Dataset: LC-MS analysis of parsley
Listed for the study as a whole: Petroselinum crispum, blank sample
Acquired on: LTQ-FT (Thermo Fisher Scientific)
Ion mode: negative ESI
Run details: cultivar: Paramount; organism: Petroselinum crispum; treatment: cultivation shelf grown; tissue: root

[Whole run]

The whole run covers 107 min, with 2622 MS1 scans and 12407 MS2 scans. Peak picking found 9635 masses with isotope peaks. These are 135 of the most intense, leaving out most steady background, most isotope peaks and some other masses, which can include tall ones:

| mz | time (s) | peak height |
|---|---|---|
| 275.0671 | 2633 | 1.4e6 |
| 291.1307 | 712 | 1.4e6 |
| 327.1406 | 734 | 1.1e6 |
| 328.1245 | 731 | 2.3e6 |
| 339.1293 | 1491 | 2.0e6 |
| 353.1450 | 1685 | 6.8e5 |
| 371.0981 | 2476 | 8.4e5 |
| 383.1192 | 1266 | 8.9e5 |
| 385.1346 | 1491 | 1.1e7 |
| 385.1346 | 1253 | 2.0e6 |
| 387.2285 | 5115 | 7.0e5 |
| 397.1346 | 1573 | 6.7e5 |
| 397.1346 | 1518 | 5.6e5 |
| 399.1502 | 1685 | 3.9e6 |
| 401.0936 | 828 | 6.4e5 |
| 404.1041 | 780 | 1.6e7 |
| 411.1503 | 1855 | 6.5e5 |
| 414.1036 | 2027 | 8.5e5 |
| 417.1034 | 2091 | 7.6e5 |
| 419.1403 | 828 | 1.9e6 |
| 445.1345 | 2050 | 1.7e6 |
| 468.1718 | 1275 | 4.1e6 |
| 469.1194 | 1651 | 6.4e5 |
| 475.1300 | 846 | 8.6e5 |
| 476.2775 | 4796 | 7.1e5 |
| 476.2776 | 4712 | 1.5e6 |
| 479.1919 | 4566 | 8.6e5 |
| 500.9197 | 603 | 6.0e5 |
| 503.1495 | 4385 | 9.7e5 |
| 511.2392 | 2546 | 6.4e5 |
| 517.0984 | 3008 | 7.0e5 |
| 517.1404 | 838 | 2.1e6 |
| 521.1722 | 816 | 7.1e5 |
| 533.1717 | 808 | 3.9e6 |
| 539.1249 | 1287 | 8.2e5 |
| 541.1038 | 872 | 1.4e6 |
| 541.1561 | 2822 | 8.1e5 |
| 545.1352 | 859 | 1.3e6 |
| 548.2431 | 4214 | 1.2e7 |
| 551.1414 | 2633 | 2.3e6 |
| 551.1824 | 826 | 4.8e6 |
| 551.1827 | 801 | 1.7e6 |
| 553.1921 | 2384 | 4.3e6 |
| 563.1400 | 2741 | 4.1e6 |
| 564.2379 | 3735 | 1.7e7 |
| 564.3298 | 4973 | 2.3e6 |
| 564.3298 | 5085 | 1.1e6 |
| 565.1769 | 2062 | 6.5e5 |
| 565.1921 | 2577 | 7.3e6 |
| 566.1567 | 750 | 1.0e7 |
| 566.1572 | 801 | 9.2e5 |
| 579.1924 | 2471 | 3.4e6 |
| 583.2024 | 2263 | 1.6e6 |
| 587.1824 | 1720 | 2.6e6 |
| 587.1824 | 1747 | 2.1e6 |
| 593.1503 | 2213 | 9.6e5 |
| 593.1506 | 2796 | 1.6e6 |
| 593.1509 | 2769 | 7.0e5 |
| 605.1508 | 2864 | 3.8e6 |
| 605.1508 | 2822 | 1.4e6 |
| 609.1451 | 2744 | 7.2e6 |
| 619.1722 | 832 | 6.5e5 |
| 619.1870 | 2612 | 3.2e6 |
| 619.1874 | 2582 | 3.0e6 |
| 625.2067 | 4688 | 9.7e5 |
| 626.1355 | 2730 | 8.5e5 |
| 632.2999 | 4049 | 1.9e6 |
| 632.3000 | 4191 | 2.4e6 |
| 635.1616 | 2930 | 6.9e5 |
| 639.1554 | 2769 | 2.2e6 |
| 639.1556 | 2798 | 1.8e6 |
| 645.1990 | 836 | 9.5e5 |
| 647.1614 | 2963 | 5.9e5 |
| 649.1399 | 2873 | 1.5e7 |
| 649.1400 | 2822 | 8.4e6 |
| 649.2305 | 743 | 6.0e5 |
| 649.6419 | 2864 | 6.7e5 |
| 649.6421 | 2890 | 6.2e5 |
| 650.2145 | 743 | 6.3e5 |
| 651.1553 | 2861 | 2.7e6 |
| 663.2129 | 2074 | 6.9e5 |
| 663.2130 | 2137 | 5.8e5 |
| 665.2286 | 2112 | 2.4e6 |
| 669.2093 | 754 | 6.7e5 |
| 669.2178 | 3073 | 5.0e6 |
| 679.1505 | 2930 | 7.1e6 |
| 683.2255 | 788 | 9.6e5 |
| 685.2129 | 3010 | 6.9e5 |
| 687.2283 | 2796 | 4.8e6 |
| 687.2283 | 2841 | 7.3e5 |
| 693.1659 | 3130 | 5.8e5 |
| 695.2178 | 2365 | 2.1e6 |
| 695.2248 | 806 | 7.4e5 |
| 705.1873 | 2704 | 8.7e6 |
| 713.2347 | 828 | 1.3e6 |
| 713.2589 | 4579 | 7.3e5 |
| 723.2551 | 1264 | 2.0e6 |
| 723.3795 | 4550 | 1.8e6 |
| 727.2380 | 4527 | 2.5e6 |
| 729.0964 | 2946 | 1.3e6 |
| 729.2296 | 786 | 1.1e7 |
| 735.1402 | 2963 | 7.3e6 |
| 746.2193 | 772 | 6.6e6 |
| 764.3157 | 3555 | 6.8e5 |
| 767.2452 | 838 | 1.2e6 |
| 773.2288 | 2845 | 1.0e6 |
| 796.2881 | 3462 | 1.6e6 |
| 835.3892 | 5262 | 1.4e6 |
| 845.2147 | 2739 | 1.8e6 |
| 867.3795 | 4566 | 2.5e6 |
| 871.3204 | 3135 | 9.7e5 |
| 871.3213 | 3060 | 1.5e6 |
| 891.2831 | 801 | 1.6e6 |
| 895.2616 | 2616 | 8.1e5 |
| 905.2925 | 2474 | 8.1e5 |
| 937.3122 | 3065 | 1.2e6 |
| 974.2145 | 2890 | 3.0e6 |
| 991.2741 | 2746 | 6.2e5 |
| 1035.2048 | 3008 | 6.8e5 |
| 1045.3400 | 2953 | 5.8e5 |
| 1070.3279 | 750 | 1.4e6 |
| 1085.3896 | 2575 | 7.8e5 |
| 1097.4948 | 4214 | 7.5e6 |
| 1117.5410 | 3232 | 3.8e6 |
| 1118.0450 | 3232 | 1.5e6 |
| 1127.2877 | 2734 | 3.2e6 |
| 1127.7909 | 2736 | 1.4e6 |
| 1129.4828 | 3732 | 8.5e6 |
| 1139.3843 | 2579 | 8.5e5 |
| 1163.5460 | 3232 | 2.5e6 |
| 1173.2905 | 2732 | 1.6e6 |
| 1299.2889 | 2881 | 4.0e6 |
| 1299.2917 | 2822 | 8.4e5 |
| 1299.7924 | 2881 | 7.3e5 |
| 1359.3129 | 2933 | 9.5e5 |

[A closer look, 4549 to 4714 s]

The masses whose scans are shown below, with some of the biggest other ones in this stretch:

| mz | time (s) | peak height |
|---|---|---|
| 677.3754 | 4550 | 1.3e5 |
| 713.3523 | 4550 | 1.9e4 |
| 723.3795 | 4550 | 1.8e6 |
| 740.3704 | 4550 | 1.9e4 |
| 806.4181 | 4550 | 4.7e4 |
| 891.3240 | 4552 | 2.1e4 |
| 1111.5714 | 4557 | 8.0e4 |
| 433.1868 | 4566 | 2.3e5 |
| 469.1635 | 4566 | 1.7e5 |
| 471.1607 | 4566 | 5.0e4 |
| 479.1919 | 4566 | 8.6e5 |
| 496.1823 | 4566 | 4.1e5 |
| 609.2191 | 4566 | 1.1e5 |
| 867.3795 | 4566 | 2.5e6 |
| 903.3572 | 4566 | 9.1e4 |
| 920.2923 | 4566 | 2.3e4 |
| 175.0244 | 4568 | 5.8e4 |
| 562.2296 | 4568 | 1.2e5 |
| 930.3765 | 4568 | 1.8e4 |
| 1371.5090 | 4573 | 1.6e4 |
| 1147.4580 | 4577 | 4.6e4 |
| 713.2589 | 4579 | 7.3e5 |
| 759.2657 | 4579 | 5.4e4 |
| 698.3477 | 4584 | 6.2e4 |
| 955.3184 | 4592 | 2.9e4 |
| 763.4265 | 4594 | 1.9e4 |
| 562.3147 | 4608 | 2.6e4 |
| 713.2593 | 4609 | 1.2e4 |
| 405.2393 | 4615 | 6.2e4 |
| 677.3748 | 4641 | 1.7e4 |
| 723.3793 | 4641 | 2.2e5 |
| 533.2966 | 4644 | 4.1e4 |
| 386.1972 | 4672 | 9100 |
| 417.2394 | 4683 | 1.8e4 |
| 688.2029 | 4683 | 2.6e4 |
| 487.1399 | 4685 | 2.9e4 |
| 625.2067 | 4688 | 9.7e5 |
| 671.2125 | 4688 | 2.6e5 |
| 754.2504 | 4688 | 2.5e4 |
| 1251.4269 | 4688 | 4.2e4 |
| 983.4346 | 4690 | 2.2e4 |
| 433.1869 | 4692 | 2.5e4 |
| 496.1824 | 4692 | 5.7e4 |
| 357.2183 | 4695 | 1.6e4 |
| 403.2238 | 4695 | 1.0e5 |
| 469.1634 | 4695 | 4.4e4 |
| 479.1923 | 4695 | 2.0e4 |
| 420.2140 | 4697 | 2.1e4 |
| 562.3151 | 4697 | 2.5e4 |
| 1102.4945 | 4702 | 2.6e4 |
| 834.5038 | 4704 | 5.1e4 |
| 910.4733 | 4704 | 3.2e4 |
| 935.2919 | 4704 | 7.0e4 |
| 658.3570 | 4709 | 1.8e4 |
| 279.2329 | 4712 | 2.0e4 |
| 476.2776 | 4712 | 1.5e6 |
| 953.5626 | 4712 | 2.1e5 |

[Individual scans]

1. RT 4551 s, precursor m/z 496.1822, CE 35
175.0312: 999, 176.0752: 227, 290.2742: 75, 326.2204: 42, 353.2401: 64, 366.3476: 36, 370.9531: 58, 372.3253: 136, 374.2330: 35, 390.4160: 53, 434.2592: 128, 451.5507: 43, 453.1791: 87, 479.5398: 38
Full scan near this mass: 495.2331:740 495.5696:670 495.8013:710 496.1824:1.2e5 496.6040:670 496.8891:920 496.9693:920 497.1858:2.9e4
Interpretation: Candidate ion formulas, none certain: C24H34NO6S2-, score 0.10. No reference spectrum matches.

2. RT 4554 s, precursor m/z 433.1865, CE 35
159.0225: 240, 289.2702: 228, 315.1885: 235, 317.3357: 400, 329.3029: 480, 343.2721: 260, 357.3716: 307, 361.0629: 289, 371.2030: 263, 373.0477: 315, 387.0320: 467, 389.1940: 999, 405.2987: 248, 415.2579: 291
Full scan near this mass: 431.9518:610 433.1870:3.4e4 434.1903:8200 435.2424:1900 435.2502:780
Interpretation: Ion formula probably C23H29O8-. Much of the strong signal is not assigned to this ion.

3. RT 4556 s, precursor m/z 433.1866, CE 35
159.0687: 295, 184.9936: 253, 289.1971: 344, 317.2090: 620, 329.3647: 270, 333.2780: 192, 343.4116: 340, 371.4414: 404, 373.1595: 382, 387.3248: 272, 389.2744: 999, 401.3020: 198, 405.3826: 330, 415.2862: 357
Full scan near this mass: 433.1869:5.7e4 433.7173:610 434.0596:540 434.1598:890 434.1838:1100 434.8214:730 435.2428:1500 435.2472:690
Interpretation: Ion formula probably C23H29O8-. Much of the strong signal is not assigned to this ion.

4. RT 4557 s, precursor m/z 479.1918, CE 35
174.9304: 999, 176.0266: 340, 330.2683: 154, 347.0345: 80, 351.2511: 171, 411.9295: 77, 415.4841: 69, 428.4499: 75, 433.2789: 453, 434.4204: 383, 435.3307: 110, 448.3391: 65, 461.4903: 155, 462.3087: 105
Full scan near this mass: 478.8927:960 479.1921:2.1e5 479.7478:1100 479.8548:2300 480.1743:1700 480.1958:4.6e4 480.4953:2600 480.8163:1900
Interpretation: Appears at about the same time as scan 2, and the two masses fit one molecule, C23H30O8, as [M-H]- there and [M+HCOO]- here. That would make the ion C24H31O10-.

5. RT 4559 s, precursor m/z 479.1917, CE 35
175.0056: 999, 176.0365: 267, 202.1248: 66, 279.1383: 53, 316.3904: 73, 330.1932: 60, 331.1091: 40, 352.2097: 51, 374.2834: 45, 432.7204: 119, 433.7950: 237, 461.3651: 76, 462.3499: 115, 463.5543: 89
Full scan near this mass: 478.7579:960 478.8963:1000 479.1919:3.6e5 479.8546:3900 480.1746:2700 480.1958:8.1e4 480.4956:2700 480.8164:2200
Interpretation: Elutes with scan 2, and together they fit one molecule, C23H30O8, as [M-H]- there and [M+HCOO]- here. The ion is then C24H31O10-.

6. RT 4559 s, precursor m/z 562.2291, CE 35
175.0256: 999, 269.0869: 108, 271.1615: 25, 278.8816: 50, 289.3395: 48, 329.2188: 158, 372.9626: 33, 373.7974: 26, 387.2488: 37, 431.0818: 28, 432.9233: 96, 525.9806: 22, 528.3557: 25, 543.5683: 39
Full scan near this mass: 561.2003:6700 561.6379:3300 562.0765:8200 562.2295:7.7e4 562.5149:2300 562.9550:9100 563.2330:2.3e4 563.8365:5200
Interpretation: No confident formula. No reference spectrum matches.

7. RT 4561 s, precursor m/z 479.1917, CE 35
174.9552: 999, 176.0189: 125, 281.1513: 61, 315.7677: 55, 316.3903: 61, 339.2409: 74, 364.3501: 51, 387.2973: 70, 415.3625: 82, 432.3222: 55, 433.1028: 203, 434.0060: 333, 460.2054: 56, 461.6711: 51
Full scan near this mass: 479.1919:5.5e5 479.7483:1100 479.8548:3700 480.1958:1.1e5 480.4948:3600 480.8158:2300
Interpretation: Comes out with scan 2, and together they fit one molecule, C23H30O8, as [M-H]- there and [M+HCOO]- here. The ion is then C24H31O10-.

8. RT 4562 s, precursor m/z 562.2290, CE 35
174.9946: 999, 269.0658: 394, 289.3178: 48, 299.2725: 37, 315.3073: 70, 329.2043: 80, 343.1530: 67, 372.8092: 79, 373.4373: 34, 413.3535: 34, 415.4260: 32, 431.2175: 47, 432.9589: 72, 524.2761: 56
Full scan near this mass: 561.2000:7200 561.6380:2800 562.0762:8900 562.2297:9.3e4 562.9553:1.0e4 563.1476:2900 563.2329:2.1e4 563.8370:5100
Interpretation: Candidate ion formulas, none certain: C20H42N3O11P2-, score 0.47. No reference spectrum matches.

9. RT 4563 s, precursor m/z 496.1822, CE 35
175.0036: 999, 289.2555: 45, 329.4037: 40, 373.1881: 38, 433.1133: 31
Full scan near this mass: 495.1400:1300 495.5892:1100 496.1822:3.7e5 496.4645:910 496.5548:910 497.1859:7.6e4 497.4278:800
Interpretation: Appears at about the same time as scan 2, and the two masses fit one molecule, C23H30O8, as [M-H]- there and [M+NO3]- here. That would make the ion C23H30NO11-.

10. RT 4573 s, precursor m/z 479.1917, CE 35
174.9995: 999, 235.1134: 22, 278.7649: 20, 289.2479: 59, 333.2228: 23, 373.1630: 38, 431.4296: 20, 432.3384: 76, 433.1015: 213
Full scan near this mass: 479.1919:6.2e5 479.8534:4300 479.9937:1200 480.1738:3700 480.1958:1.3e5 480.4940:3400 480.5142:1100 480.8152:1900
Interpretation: This mass peaks at the same time as that of scan 2, and the two masses fit one molecule, C23H30O8, as [M-H]- there and [M+HCOO]- here. So this ion is probably C24H31O10-.

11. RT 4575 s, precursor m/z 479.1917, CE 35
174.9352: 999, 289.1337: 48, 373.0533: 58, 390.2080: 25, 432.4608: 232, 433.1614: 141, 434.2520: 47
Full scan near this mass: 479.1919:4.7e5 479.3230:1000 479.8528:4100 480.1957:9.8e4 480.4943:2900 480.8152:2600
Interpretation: This mass peaks at the same time as that of scan 2, and together they fit one molecule, C23H30O8, as [M-H]- there and [M+HCOO]- here. So this ion is probably C24H31O10-.

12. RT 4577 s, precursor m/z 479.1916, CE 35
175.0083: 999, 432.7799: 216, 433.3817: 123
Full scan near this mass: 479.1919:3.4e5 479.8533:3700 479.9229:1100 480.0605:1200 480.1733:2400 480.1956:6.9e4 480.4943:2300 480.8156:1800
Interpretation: This mass peaks at the same time as that of scan 2, and the two masses fit one molecule, C23H30O8, as [M-H]- there and [M+HCOO]- here. That would make the ion C24H31O10-.

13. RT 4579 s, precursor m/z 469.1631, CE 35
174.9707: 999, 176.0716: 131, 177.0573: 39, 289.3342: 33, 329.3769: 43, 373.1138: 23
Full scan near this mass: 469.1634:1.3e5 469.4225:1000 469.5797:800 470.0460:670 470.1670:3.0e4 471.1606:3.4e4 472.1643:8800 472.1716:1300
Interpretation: This mass peaks at the same time as that of scan 2, and together they fit one molecule, C23H30O8, as [M-H]- there and [M+Cl]- here. The ion is then C23H30ClO8-.

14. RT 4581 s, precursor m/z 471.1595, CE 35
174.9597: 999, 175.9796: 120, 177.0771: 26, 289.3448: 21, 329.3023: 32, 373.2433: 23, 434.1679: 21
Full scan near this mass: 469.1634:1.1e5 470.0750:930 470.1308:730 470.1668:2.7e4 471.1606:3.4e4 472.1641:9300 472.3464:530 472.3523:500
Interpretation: Tentatively Betamethasone phosphate, CC1CC2C3CCC4=CC(=O)C=CC4(C)C3(F)C(O)CC2(C)C1(O)C(=O)COP(=O)(O)O (C22H30FO8P, [M-H]-). (p = 0.62)

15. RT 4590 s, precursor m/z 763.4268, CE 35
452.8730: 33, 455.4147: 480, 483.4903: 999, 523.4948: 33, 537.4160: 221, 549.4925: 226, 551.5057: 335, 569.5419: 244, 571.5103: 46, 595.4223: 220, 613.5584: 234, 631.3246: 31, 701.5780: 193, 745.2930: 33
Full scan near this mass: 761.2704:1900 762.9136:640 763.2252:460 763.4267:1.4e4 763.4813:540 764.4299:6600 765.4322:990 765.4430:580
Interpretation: Ion formula probably C41H63O13-. This scan alone may not settle the call.

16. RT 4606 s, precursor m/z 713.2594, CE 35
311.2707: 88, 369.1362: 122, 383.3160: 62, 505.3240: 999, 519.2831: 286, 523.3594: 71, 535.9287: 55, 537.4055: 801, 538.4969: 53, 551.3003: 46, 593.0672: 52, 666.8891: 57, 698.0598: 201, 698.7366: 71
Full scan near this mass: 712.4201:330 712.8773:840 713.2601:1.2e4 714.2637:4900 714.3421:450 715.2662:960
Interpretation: Composition C40H41O12-; not identified further. This scan alone may not settle the call. Much of the strong signal is not assigned to this ion.

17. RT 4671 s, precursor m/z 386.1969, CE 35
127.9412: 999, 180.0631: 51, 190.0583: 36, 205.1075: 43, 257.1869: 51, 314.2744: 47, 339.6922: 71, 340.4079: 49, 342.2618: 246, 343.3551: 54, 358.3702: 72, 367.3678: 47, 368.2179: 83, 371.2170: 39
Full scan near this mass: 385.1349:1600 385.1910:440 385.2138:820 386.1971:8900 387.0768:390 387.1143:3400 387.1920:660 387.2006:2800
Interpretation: Ion formula probably C22H28NO5-. Much of the strong signal is not assigned to this ion.

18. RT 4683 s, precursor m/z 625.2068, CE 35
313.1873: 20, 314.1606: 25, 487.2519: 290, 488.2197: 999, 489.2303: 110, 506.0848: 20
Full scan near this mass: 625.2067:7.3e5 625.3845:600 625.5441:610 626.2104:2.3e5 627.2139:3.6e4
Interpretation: Candidate ion formulas, none certain: C35H31F2N4O3S-, score 0.15. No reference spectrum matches.

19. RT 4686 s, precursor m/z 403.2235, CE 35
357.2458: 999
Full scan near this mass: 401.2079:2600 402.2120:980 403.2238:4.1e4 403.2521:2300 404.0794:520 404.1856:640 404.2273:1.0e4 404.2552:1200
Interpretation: Ion formula probably C22H31N2O5-. This scan alone may not settle the call. Much of the strong signal is not assigned to this ion.

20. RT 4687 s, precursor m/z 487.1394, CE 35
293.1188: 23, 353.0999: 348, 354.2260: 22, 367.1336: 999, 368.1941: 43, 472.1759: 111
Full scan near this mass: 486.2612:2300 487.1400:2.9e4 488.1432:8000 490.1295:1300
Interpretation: Candidate ion formulas, none certain: C20H27N2O10S-, score 0.27. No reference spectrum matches.

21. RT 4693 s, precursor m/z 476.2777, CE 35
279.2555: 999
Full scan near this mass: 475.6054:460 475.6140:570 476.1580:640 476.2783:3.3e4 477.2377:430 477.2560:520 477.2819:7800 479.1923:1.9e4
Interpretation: Composition C23H43NO7P-; not identified further. This scan alone may not settle the call.

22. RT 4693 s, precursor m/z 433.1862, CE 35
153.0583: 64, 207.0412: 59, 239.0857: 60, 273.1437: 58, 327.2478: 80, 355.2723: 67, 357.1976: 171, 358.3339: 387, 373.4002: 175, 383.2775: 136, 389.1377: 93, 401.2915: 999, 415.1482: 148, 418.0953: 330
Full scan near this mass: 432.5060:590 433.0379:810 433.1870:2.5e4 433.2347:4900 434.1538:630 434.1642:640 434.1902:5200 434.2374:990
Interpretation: Ion formula probably C23H29O8-. Another ion of the same compound would help confirm this. Much of the strong signal is not assigned to this ion.

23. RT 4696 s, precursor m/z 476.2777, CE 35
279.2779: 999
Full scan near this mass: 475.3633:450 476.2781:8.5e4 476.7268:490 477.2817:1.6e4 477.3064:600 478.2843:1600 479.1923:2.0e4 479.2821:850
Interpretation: Ion formula probably C23H43NO7P-. This scan alone may not settle the call.

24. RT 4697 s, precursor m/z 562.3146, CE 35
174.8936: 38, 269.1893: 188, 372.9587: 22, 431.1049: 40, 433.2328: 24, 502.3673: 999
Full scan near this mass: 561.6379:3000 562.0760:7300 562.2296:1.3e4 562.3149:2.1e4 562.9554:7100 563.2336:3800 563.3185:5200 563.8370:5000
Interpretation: Ion formula probably C27H49NO9P-. Much of the strong signal is not assigned to this ion. The spectrum may be mixed.

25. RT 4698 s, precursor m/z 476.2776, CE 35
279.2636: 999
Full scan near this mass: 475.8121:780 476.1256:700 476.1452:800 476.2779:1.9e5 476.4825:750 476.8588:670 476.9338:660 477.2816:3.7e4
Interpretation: Composition C23H43NO7P-; not identified further. This scan alone may not settle the call.

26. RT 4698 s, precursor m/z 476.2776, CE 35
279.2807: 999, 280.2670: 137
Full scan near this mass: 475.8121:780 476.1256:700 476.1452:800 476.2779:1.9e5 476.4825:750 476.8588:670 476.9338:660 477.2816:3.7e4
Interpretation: Composition C23H43NO7P-; not identified further. This scan alone may not settle the call.

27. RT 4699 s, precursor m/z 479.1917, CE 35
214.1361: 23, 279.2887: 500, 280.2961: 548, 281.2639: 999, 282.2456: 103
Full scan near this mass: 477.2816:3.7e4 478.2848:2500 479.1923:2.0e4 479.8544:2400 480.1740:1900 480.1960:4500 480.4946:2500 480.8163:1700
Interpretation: Appears at about the same time as scan 22, and together they fit one molecule, C23H30O8, as [M-H]- there and [M+HCOO]- here. That would make the ion C24H31O10-.

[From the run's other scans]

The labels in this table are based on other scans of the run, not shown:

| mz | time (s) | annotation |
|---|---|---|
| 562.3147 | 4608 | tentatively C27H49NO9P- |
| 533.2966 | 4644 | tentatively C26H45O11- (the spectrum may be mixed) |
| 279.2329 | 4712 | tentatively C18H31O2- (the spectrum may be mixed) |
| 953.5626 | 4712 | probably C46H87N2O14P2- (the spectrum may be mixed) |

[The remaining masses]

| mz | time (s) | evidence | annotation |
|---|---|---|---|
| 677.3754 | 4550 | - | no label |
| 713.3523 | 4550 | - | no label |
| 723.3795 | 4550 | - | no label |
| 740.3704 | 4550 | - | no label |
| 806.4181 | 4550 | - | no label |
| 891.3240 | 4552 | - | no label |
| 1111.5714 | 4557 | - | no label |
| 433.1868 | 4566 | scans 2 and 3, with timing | probably [M-H]- of the molecule that gives 479.1919 (tentatively C23H30O8) |
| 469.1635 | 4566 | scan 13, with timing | probably [M+Cl]- of the molecule that gives 479.1919 (tentatively C23H30O8) |
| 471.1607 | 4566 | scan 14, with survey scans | probably an isotope peak of 469.1635, and not the ion that its scan alone suggests |
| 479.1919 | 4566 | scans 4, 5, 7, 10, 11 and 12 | tentatively C24H31O10- (the spectrum may be mixed), which with 433.1868, 469.1635 and 496.1823 fits [M+HCOO]- of C23H30O8 |
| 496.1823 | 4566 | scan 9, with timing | probably [M+NO3]- of the molecule that gives 479.1919 (tentatively C23H30O8) |
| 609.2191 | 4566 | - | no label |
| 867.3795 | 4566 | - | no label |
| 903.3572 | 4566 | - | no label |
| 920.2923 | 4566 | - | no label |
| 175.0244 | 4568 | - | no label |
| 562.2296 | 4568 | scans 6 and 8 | no label |
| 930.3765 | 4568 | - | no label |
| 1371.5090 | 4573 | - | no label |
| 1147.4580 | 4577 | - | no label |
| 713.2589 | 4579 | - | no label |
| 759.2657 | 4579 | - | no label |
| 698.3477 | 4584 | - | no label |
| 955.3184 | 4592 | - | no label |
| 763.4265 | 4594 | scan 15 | tentatively C41H63O13- |
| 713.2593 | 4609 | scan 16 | probably C40H41O12- (the spectrum may be mixed) |
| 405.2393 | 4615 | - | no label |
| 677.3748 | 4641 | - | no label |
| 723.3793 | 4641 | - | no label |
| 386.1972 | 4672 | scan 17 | tentatively C22H28NO5- (the spectrum may be mixed) |
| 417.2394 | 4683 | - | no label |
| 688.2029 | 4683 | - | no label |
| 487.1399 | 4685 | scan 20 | no label |
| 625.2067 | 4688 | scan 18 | no label |
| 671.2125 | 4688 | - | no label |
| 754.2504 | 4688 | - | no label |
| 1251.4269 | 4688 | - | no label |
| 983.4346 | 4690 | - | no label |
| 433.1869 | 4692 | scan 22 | tentatively C23H29O8- (the spectrum may be mixed), which with 479.1923, 469.1634 and 496.1824 fits [M-H]- of C23H30O8 |
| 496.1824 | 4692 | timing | probably [M+NO3]- of the molecule that gives 433.1869 (tentatively C23H30O8) |
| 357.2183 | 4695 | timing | probably [M-H]- of the molecule that gives 403.2238 (tentatively C21H30N2O3) |
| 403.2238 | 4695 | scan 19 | tentatively C22H31N2O5- (the spectrum may be mixed), which with 357.2183 and 420.2140 fits [M+HCOO]- of C21H30N2O3 |
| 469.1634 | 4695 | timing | probably [M+Cl]- of the molecule that gives 433.1869 (tentatively C23H30O8) |
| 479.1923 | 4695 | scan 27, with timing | probably [M+HCOO]- of the molecule that gives 433.1869 (tentatively C23H30O8) |
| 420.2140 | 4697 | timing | probably [M+NO3]- of the molecule that gives 403.2238 (tentatively C21H30N2O3) |
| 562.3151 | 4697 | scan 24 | tentatively C27H49NO9P- (the spectrum may be mixed) |
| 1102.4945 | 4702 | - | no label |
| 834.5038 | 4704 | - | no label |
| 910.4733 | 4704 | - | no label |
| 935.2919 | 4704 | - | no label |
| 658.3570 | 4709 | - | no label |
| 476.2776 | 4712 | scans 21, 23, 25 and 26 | probably C23H43NO7P- |

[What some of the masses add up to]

- At 4566 s, 4 masses probably come from one molecule, C23H30O8: 479.1919 [M+HCOO]-, 433.1868 [M-H]-, 469.1635 [M+Cl]- and 496.1823 [M+NO3]-.
- At 4692 s, 4 masses probably come from one molecule, C23H30O8: 433.1869 [M-H]-, 479.1923 [M+HCOO]-, 469.1634 [M+Cl]- and 496.1824 [M+NO3]-.
- At 4695 s, 3 masses probably come from one molecule, C21H30N2O3: 403.2238 [M+HCOO]-, 357.2183 [M-H]- and 420.2140 [M+NO3]-.